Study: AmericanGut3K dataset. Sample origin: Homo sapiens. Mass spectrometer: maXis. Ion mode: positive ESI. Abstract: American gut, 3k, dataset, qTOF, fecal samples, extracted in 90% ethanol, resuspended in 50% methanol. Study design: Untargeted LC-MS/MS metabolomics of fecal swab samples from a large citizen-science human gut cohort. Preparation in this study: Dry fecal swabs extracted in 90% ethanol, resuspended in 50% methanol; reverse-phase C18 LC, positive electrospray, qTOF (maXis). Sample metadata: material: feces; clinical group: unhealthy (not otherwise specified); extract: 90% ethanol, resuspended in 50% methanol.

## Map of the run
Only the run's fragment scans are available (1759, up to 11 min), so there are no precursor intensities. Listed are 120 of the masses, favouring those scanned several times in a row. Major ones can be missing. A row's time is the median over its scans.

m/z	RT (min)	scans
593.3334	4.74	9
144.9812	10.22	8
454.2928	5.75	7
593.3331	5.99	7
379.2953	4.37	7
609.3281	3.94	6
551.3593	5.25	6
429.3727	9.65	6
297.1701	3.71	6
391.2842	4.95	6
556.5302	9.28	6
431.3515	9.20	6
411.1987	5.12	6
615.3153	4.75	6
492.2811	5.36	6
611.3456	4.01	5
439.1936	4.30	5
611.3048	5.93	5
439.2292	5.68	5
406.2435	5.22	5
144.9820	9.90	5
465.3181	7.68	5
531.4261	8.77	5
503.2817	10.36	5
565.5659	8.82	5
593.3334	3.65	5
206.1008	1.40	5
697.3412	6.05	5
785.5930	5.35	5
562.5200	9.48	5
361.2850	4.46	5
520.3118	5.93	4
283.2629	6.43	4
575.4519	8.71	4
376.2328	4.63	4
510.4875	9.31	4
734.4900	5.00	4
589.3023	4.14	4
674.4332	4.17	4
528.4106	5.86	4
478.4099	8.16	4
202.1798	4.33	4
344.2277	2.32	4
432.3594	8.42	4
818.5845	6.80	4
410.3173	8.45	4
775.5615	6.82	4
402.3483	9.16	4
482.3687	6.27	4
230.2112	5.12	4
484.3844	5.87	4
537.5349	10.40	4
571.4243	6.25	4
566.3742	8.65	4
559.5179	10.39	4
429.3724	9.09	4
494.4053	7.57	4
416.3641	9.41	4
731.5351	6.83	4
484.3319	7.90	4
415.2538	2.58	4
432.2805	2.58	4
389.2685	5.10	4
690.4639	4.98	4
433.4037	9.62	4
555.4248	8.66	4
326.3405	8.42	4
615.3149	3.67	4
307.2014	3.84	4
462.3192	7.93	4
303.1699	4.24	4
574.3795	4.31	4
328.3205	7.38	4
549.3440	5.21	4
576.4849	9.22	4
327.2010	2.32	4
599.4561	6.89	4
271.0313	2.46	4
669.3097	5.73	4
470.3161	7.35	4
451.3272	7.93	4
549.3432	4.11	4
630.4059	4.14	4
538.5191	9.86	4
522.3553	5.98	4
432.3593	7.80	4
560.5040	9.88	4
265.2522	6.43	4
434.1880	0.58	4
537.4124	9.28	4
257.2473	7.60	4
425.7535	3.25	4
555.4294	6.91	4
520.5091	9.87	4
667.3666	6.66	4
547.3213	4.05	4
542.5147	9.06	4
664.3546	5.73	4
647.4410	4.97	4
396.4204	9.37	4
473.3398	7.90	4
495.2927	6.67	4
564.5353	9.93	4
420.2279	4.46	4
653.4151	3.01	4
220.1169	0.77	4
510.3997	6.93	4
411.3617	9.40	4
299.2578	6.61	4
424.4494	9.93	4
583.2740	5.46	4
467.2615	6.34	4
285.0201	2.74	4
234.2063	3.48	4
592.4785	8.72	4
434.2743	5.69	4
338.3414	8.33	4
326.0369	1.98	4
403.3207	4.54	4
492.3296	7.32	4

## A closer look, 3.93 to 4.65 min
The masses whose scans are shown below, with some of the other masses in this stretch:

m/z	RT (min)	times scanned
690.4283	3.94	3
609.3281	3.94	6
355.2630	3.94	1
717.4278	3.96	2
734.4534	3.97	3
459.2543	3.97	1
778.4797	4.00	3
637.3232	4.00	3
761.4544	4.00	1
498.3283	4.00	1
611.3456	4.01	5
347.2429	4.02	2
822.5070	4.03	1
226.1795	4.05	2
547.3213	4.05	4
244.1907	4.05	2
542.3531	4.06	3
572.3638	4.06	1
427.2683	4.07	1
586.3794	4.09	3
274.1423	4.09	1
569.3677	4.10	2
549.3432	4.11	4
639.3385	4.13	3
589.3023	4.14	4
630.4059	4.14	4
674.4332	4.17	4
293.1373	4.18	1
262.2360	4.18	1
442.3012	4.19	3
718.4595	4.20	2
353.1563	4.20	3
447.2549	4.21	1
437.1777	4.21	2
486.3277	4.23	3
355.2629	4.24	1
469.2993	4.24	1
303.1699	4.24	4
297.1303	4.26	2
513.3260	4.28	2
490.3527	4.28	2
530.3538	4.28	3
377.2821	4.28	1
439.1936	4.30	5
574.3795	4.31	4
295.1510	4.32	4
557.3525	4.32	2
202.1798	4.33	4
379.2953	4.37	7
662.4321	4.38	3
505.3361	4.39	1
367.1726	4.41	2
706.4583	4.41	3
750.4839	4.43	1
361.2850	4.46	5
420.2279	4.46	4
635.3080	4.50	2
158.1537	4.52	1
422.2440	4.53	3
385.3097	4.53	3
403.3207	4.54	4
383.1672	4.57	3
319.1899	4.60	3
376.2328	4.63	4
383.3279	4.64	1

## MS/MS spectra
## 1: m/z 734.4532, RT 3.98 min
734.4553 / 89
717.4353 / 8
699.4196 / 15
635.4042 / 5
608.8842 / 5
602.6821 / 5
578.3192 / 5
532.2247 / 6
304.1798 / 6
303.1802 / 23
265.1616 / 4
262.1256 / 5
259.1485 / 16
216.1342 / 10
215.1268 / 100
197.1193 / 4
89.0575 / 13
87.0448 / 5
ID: Likely formula C33H64O16 ([M+NH4]+, ion C33H68NO16+). This scan alone may not settle the call. Confidence 0.88.
Chance of each structure for C33H64O16 [M+NH4]+:
  O=C(O)CCCCCCCC(=O)OCCOCCOCCOCCOCCOCCOCCOCCOCCOCCOCCOCCO (in silico), p=0.16
  something else, p=0.84
Assigned peaks:
  m/z 87.0448 C4H7O2+
  m/z 215.1268 C11H19O4+
  m/z 259.1485 C20H19+
  m/z 303.1802 C15H27O6+
  m/z 734.4553 C33H68NO16+ (precursor)

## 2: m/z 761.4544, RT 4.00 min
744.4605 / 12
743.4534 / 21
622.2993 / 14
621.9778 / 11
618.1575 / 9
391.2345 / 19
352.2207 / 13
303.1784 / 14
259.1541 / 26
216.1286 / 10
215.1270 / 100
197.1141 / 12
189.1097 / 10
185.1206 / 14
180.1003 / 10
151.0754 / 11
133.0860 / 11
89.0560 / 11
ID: Likely formula C35H68O17 ([M+H]+, ion C35H69O17+). This scan alone may not settle the call. Confidence 0.86.
Chance of each structure for C35H68O17 [M+H]+:
  O=C(O)CCCCCCCC(=O)OCCOCCOCCOCCOCCOCCOCCOCCOCCOCCOCCOCCOCCO (in silico), p=0.15
  something else, p=0.85
Assigned peaks:
  m/z 133.0860 C6H13O3+
  m/z 151.0754 C9H11O2+
  m/z 215.1270 C11H19O4+
  m/z 259.1541 C13H23O5+
  m/z 303.1784 C15H27O6+

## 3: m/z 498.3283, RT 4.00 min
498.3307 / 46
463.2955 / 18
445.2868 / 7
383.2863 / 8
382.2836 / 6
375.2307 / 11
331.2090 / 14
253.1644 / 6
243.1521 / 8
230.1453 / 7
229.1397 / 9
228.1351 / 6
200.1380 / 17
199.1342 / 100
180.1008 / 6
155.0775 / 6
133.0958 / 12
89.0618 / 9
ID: Ion formula probably C23H48NO10+. This scan alone may not settle the call. Confidence 0.76.
Assigned peaks:
  m/z 180.1008 C10H14NO2+
  m/z 199.1342 C14H17N+•
  m/z 253.1644 C11H25O6+
  m/z 498.3307 C23H48NO10+ (precursor)

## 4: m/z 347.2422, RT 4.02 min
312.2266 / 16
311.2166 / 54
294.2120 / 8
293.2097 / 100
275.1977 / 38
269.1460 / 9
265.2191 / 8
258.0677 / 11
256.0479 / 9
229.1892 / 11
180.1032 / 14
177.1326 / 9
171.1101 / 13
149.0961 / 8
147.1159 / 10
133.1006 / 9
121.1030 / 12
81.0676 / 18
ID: Likely formula C18H34O6 ([M+H]+, ion C18H35O6+).

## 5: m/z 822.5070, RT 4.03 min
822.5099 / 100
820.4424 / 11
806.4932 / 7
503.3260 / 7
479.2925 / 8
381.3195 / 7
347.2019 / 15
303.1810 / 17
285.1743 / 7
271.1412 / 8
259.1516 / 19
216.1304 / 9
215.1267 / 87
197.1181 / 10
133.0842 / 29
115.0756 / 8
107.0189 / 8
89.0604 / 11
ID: Likely formula C37H72O18 ([M+NH4]+, ion C37H76NO18+). This scan alone may not settle the call. Confidence 0.85.
Chance of each structure for C37H72O18 [M+NH4]+:
  O=C(O)CCCCCCCC(=O)OCCOCCOCCOCCOCCOCCOCCOCCOCCOCCOCCOCCOCCOCCO (in silico), p=0.16
  something else, p=0.84
Assigned peaks:
  m/z 89.0604 C4H9O2+
  m/z 115.0756 C6H11O2+
  m/z 215.1267 C11H19O4+
  m/z 303.1810 C15H27O6+
  m/z 347.2019 C24H27O2+
  m/z 822.5099 C37H76NO18+ (precursor)

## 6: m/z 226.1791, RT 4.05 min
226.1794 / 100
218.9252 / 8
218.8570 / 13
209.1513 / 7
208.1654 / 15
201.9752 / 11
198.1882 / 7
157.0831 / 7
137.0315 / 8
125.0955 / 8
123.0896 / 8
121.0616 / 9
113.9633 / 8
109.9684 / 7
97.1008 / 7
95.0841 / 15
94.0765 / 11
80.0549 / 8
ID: Ion formula probably C13H24NO2+. This scan alone may not settle the call.

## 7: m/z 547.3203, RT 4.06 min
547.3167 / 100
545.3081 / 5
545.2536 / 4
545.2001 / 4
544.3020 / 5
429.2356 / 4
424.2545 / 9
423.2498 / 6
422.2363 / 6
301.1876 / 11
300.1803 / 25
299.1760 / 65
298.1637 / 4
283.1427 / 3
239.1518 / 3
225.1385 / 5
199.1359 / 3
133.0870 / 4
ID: Candidate ion formulas, none certain: C30H47N2O5S+, score 0.09.

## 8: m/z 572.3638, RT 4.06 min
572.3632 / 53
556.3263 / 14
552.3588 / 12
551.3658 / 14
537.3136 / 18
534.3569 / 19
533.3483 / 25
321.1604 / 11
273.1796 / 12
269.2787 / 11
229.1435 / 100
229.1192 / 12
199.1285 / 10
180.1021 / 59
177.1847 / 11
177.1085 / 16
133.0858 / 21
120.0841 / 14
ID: Ion formula probably C26H54NO12+. This scan alone may not settle the call.

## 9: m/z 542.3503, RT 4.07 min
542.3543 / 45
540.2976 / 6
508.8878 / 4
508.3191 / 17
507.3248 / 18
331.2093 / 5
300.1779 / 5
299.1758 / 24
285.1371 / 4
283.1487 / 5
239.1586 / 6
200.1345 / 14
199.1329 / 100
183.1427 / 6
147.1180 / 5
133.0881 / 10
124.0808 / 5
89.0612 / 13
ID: Ion formula probably C25H52NO11+. This scan alone may not settle the call. Confidence 0.72.
Assigned peaks:
  m/z 199.1329 C11H19O3+
  m/z 283.1487 C22H19+
  m/z 542.3543 C25H52NO11+ (precursor)

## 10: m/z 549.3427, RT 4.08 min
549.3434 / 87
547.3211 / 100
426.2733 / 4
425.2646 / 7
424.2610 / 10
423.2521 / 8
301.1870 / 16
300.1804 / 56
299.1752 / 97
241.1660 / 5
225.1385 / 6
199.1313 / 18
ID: Likely formula C32H44N4O4 ([M+H]+, ion C32H45N4O4+). Confidence 0.88. Class: Tetrapyrroles and derivatives. This scan alone may not settle the call.
Assigned peaks:
  m/z 225.1385 C15H17N2+
  m/z 241.1660 C11H21N4O2+
  m/z 299.1752 C18H23N2O2+
  m/z 300.1804 C13H24N4O4+•
  m/z 301.1870 C13H25N4O4+
  m/z 423.2521 C27H35O4+
  m/z 426.2733 C25H36N3O3+
  m/z 549.3434 C32H45N4O4+ (precursor)

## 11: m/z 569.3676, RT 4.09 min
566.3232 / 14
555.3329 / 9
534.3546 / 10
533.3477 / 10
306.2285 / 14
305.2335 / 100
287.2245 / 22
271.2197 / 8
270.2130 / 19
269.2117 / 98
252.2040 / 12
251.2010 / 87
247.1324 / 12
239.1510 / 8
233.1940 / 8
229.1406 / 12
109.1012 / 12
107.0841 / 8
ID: Neutral losses: 2 H2O to 533.3477. By mass alone: 109.1012 C8H13+.

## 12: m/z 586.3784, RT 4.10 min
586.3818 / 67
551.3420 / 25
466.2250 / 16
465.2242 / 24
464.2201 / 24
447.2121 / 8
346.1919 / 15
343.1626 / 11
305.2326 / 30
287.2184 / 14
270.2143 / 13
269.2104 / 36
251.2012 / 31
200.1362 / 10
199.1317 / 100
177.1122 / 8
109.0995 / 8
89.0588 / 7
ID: Likely formula C27H52O12 ([M+NH4]+, ion C27H56NO12+). This scan alone may not settle the call. Confidence 0.75.
Assigned peaks:
  m/z 89.0588 C4H9O2+
  m/z 177.1122 C8H17O4+
  m/z 199.1317 C11H19O3+
  m/z 251.2012 C16H27O2+
  m/z 269.2104 C16H29O3+
  m/z 305.2326 C16H33O5+
  m/z 551.3420 C27H51O11+
  m/z 586.3818 C27H56NO12+ (precursor)

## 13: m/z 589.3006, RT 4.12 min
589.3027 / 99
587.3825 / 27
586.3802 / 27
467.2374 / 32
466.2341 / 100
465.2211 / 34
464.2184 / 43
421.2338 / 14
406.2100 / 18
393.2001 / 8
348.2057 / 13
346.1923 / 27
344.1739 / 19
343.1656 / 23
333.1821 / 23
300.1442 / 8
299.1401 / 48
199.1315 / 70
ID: Ion formula probably C33H41N4O6+. Confidence 0.55.
Assigned peaks:
  m/z 199.1315 C11H19O3+
  m/z 299.1401 C17H19N2O3+
  m/z 343.1656 C19H23N2O4+
  m/z 344.1739 C22H22N3O+
  m/z 348.2057 C22H26N3O+
  m/z 393.2001 C20H29N2O6+
  m/z 406.2100 C24H28N3O3+
  m/z 589.3027 C33H41N4O6+ (precursor)

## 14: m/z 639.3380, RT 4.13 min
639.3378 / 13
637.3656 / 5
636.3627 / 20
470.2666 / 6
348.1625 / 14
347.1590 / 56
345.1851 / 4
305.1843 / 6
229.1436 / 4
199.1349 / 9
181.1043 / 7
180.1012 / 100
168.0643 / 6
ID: Likely formula C34H46N4O8 ([M+H]+, ion C34H47N4O8+). Confidence 0.74.
Assigned peaks:
  m/z 168.0643 C8H10NO3+
  m/z 180.1012 C10H14NO2+
  m/z 305.1843 C17H25N2O3+
  m/z 345.1851 C24H25O2+
  m/z 347.1590 C18H23N2O5+
  m/z 639.3378 C34H47N4O8+ (precursor)

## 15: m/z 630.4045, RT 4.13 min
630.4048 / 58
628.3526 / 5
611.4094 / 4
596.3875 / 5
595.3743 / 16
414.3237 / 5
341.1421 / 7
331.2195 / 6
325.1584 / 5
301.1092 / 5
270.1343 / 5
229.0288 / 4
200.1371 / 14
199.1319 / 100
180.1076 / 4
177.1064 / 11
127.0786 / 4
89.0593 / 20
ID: Likely formula C29H56O13 ([M+NH4]+, ion C29H60NO13+). This scan alone may not settle the call. Confidence 0.78.
Assigned peaks:
  m/z 89.0593 C4H9O2+
  m/z 199.1319 C11H19O3+
  m/z 270.1343 C13H20NO5+
  m/z 325.1584 C24H21O+
  m/z 341.1421 C13H25O10+
  m/z 630.4048 C29H60NO13+ (precursor)

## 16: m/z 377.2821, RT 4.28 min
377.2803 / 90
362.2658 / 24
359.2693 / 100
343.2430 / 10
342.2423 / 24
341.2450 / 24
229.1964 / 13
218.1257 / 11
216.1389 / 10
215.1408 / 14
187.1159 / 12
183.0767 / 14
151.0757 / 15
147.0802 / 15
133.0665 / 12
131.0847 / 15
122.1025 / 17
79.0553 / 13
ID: Neutral losses: H2O to 359.2693. Candidate ion formulas, none certain: C20H42O4P+, score 0.68; C22H37N2O3+, score 0.16. Top candidate: [M+H]+ of C20H41O4P. If C20H42O4P+: fragment formulas: 359.2693 C20H40O3P+, 183.0767 C6H16O4P+, 147.0802 C10H11O+, 131.0847 C10H11+.

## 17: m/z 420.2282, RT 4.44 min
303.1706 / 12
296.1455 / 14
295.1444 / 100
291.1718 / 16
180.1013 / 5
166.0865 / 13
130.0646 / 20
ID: Ion formula probably C25H30N3O3+. Confidence 0.61.
Assigned peaks:
  m/z 130.0646 C9H8N+
  m/z 166.0865 C9H12NO2+
  m/z 180.1013 C10H14NO2+
  m/z 295.1444 C18H19N2O2+
  m/z 303.1706 C17H23N2O3+

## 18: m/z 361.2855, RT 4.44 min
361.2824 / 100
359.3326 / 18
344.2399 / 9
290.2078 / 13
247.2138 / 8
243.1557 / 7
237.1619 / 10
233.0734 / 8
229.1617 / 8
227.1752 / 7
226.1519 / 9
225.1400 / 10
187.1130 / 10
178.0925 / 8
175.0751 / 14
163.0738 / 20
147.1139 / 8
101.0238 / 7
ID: By mass alone: 101.0238 C4H5O3+.

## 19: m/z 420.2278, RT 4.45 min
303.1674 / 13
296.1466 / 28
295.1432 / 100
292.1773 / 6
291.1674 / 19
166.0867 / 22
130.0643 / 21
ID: Ion formula probably C25H30N3O3+. Confidence 0.61.
Assigned peaks:
  m/z 130.0643 C9H8N+
  m/z 166.0867 C9H12NO2+
  m/z 295.1432 C18H19N2O2+

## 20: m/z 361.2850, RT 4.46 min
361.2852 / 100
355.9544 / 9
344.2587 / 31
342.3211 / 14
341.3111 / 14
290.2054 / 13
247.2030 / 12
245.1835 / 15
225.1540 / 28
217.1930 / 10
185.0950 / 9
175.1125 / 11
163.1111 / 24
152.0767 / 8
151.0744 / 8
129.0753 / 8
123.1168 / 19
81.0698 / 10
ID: Ion formula probably C22H37N2O2+.

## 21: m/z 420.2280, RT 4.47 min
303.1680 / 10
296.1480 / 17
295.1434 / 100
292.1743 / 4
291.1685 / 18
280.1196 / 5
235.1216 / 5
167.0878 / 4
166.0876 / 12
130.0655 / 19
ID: Ion formula probably C25H30N3O3+. Confidence 0.61.
Assigned peaks:
  m/z 130.0655 C9H8N+
  m/z 235.1216 C16H15N2+
  m/z 291.1685 C16H23N2O3+
  m/z 295.1434 C18H19N2O2+
  m/z 303.1680 C17H23N2O3+

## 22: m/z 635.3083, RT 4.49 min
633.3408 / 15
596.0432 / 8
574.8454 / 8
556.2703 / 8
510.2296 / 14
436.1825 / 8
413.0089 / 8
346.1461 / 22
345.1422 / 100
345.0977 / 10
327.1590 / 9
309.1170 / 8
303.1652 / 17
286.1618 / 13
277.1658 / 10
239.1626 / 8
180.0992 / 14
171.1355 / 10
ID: Likely formula C34H42N4O8 ([M+H]+, ion C34H43N4O8+). This scan alone may not settle the call. Confidence 0.80.
Assigned peaks:
  m/z 239.1626 C14H23O3+
  m/z 277.1658 C14H21N4O2+
  m/z 286.1618 C9H24N3O7+
  m/z 303.1652 C12H23N4O5+
  m/z 309.1170 C13H17N4O5+
  m/z 345.1422 C18H21N2O5+
  m/z 510.2296 C32H32NO5+

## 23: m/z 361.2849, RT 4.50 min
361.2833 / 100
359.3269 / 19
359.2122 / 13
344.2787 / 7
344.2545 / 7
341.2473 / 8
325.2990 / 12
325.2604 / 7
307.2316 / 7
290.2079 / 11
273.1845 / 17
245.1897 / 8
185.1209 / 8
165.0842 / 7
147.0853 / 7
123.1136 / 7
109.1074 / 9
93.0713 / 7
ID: Not annotated.

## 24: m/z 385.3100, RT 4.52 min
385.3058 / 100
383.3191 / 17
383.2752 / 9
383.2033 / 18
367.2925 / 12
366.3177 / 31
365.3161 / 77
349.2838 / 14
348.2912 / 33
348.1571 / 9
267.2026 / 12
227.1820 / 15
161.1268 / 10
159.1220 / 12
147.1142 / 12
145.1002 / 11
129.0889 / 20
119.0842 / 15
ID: By mass alone: 145.1002 C11H13+.

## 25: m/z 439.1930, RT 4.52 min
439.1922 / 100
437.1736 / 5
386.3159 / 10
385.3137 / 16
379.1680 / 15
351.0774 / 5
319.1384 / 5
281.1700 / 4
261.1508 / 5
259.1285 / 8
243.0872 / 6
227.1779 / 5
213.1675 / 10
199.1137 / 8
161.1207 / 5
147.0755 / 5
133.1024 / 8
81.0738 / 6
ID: Ion formula probably C20H32NaO9+. This scan alone may not settle the call.

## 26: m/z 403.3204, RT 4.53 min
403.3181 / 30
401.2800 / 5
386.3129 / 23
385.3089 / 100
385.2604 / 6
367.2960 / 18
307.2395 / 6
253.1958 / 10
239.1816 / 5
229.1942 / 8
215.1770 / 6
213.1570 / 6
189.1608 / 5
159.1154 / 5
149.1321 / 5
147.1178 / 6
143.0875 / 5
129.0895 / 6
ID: Ion formula probably C26H43O3+. This scan alone may not settle the call. Confidence 0.83.
Assigned peaks:
  m/z 149.1321 C11H17+
  m/z 229.1942 C17H25+
  m/z 307.2395 C23H31+
  m/z 385.3089 C26H41O2+
  m/z 403.3181 C26H43O3+ (precursor)

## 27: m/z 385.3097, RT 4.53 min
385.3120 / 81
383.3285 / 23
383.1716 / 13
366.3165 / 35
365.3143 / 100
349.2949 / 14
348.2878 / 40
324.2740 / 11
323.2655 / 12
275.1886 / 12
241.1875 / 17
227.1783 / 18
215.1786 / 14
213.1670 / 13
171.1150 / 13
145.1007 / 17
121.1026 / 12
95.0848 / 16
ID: Ion formula probably C26H41O2+. This scan alone may not settle the call. Much of the strong signal is not assigned to this ion.

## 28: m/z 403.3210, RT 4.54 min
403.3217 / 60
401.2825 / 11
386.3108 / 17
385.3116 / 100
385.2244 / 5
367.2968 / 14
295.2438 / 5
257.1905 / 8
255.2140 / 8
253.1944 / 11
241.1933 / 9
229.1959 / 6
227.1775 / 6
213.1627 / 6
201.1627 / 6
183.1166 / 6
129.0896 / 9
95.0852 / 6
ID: Tentatively CC(CCC(O)CCO)C1CCC2C3C(O)CC4CC(O)CCC4(C)C3CC(O)C12C or a related isomer (C26H46O5, [M+H-2H2O]+). Confidence 0.61.
Assigned peaks:
  m/z 95.0852 C7H11+
  m/z 183.1166 C14H15+
  m/z 201.1627 C15H21+
  m/z 213.1627 C16H21+
  m/z 227.1775 C17H23+
  m/z 229.1959 C17H25+
  m/z 241.1933 C18H25+
  m/z 257.1905 C18H25O+
  m/z 367.2968 C26H39O+
  m/z 385.3116 C26H41O2+
  m/z 403.3217 C26H43O3+ (precursor)

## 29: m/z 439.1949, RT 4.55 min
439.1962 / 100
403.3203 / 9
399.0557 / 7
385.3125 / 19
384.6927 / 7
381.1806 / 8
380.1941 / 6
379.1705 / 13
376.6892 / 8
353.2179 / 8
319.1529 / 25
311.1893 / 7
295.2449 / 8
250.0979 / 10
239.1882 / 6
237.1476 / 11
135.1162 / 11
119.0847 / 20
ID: By mass alone: 135.1162 C10H15+, 119.0847 C9H11+.

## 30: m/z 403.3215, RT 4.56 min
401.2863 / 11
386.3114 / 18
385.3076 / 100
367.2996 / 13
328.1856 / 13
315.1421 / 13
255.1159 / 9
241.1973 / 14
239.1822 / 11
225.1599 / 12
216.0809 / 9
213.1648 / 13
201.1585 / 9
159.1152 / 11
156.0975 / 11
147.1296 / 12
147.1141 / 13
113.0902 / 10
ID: Ion formula probably C26H43O3+.

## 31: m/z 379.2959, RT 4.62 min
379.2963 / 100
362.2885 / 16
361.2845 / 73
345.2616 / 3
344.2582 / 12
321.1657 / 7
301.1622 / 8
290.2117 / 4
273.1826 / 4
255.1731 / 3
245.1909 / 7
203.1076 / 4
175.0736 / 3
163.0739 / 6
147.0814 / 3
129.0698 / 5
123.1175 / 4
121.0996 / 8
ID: Ion formula probably C22H39N2O3+. This scan alone may not settle the call. Confidence 0.80.
Assigned peaks:
  m/z 123.1175 C9H15+
  m/z 129.0698 C10H9+
  m/z 203.1076 C13H15O2+
  m/z 245.1909 C17H25O+
  m/z 290.2117 C18H28NO2+
  m/z 344.2582 C22H34NO2+
  m/z 361.2845 C22H37N2O2+
  m/z 379.2963 C22H39N2O3+ (precursor)

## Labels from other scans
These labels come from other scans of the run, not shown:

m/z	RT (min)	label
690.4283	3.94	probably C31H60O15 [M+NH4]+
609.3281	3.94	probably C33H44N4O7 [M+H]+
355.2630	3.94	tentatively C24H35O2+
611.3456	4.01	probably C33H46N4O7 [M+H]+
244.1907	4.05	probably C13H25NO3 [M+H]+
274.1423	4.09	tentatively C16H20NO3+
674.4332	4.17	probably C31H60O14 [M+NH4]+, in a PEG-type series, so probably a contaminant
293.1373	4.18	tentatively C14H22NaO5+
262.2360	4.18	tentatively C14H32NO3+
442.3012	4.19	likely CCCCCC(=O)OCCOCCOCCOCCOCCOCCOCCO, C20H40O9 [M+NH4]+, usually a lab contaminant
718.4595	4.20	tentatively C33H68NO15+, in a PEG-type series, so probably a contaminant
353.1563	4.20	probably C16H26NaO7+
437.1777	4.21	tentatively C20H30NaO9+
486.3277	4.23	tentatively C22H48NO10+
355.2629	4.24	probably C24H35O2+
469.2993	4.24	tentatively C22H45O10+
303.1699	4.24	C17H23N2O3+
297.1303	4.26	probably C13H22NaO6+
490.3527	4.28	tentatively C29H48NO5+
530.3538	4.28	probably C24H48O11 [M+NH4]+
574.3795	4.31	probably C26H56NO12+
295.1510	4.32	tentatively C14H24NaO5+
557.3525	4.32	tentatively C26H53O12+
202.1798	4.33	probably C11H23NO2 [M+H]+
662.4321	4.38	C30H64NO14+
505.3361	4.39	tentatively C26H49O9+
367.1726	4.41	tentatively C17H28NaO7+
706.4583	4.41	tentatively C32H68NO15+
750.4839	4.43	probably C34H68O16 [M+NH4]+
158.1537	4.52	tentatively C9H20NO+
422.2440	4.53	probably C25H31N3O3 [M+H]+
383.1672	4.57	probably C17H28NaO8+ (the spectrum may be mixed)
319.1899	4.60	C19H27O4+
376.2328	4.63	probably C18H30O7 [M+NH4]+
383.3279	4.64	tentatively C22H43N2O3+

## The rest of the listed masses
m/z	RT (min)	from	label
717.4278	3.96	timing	probably [M+H]+ of the molecule that gives 734.4534 (C33H64O16)
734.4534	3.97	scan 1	probably C33H64O16 [M+NH4]+
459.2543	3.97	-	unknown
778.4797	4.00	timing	probably [M+NH4]+ of the molecule that gives 761.4544 (C35H68O17), in a PEG-type series, so probably a contaminant
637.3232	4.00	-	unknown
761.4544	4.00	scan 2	probably C35H68O17 [M+H]+, in a PEG-type series, so probably a contaminant
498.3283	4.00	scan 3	tentatively C23H48NO10+, in a PEG-type series, so probably a contaminant
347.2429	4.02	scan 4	probably C18H34O6 [M+H]+
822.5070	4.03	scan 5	probably C37H72O18 [M+NH4]+
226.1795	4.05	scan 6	tentatively C13H24NO2+
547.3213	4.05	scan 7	unknown
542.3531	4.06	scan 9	tentatively C25H52NO11+, in a PEG-type series, so probably a contaminant
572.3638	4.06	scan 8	tentatively C26H54NO12+
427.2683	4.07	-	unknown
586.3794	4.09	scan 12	probably C27H52O12 [M+NH4]+, in a PEG-type series, so probably a contaminant
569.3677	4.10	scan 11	unknown
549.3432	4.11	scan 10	probably C32H44N4O4 [M+H]+
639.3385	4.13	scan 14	probably C34H46N4O8 [M+H]+
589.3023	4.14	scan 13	tentatively C33H41N4O6+
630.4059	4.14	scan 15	probably C29H56O13 [M+NH4]+, in a PEG-type series, so probably a contaminant
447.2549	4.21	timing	probably [M+Na]+ of the molecule that gives 442.3012 (likely CCCCCC(=O)OCCOCCOCCOCCOCCOCCOCCO), usually a lab contaminant
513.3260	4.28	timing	probably [M+H]+ of the molecule that gives 530.3538 (C24H48O11)
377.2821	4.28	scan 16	unknown
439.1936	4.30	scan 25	tentatively C20H32NaO9+
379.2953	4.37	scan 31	tentatively C22H39N2O3+
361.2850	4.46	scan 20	tentatively C22H37N2O2+
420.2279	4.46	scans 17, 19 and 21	tentatively C25H30N3O3+
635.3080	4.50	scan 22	probably C34H42N4O8 [M+H]+
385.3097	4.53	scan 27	tentatively C26H41O2+ (the spectrum may be mixed)
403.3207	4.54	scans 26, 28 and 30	tentatively CC(CCC(O)CCO)C1CCC2C3C(O)CC4CC(O)CCC4(C)C3CC(O)C12C or an isomer, C26H46O5 [M+H-2H2O]+

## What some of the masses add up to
- At 3.97 min, 2 masses probably come from one molecule, C33H64O16: 734.4534 [M+NH4]+ and 717.4278 [M+H]+.
- At 4.00 min, 2 masses probably come from one molecule, C35H68O17, in a PEG-type series, so probably a contaminant: 761.4544 [M+H]+ and 778.4797 [M+NH4]+.
- At 4.19 min, 2 masses probably come from one molecule, likely CCCCCC(=O)OCCOCCOCCOCCOCCOCCOCCO (C20H40O9), usually a lab contaminant: 442.3012 [M+NH4]+ and 447.2549 [M+Na]+.
- At 4.28 min, 2 masses probably come from one molecule, C24H48O11: 530.3538 [M+NH4]+ and 513.3260 [M+H]+.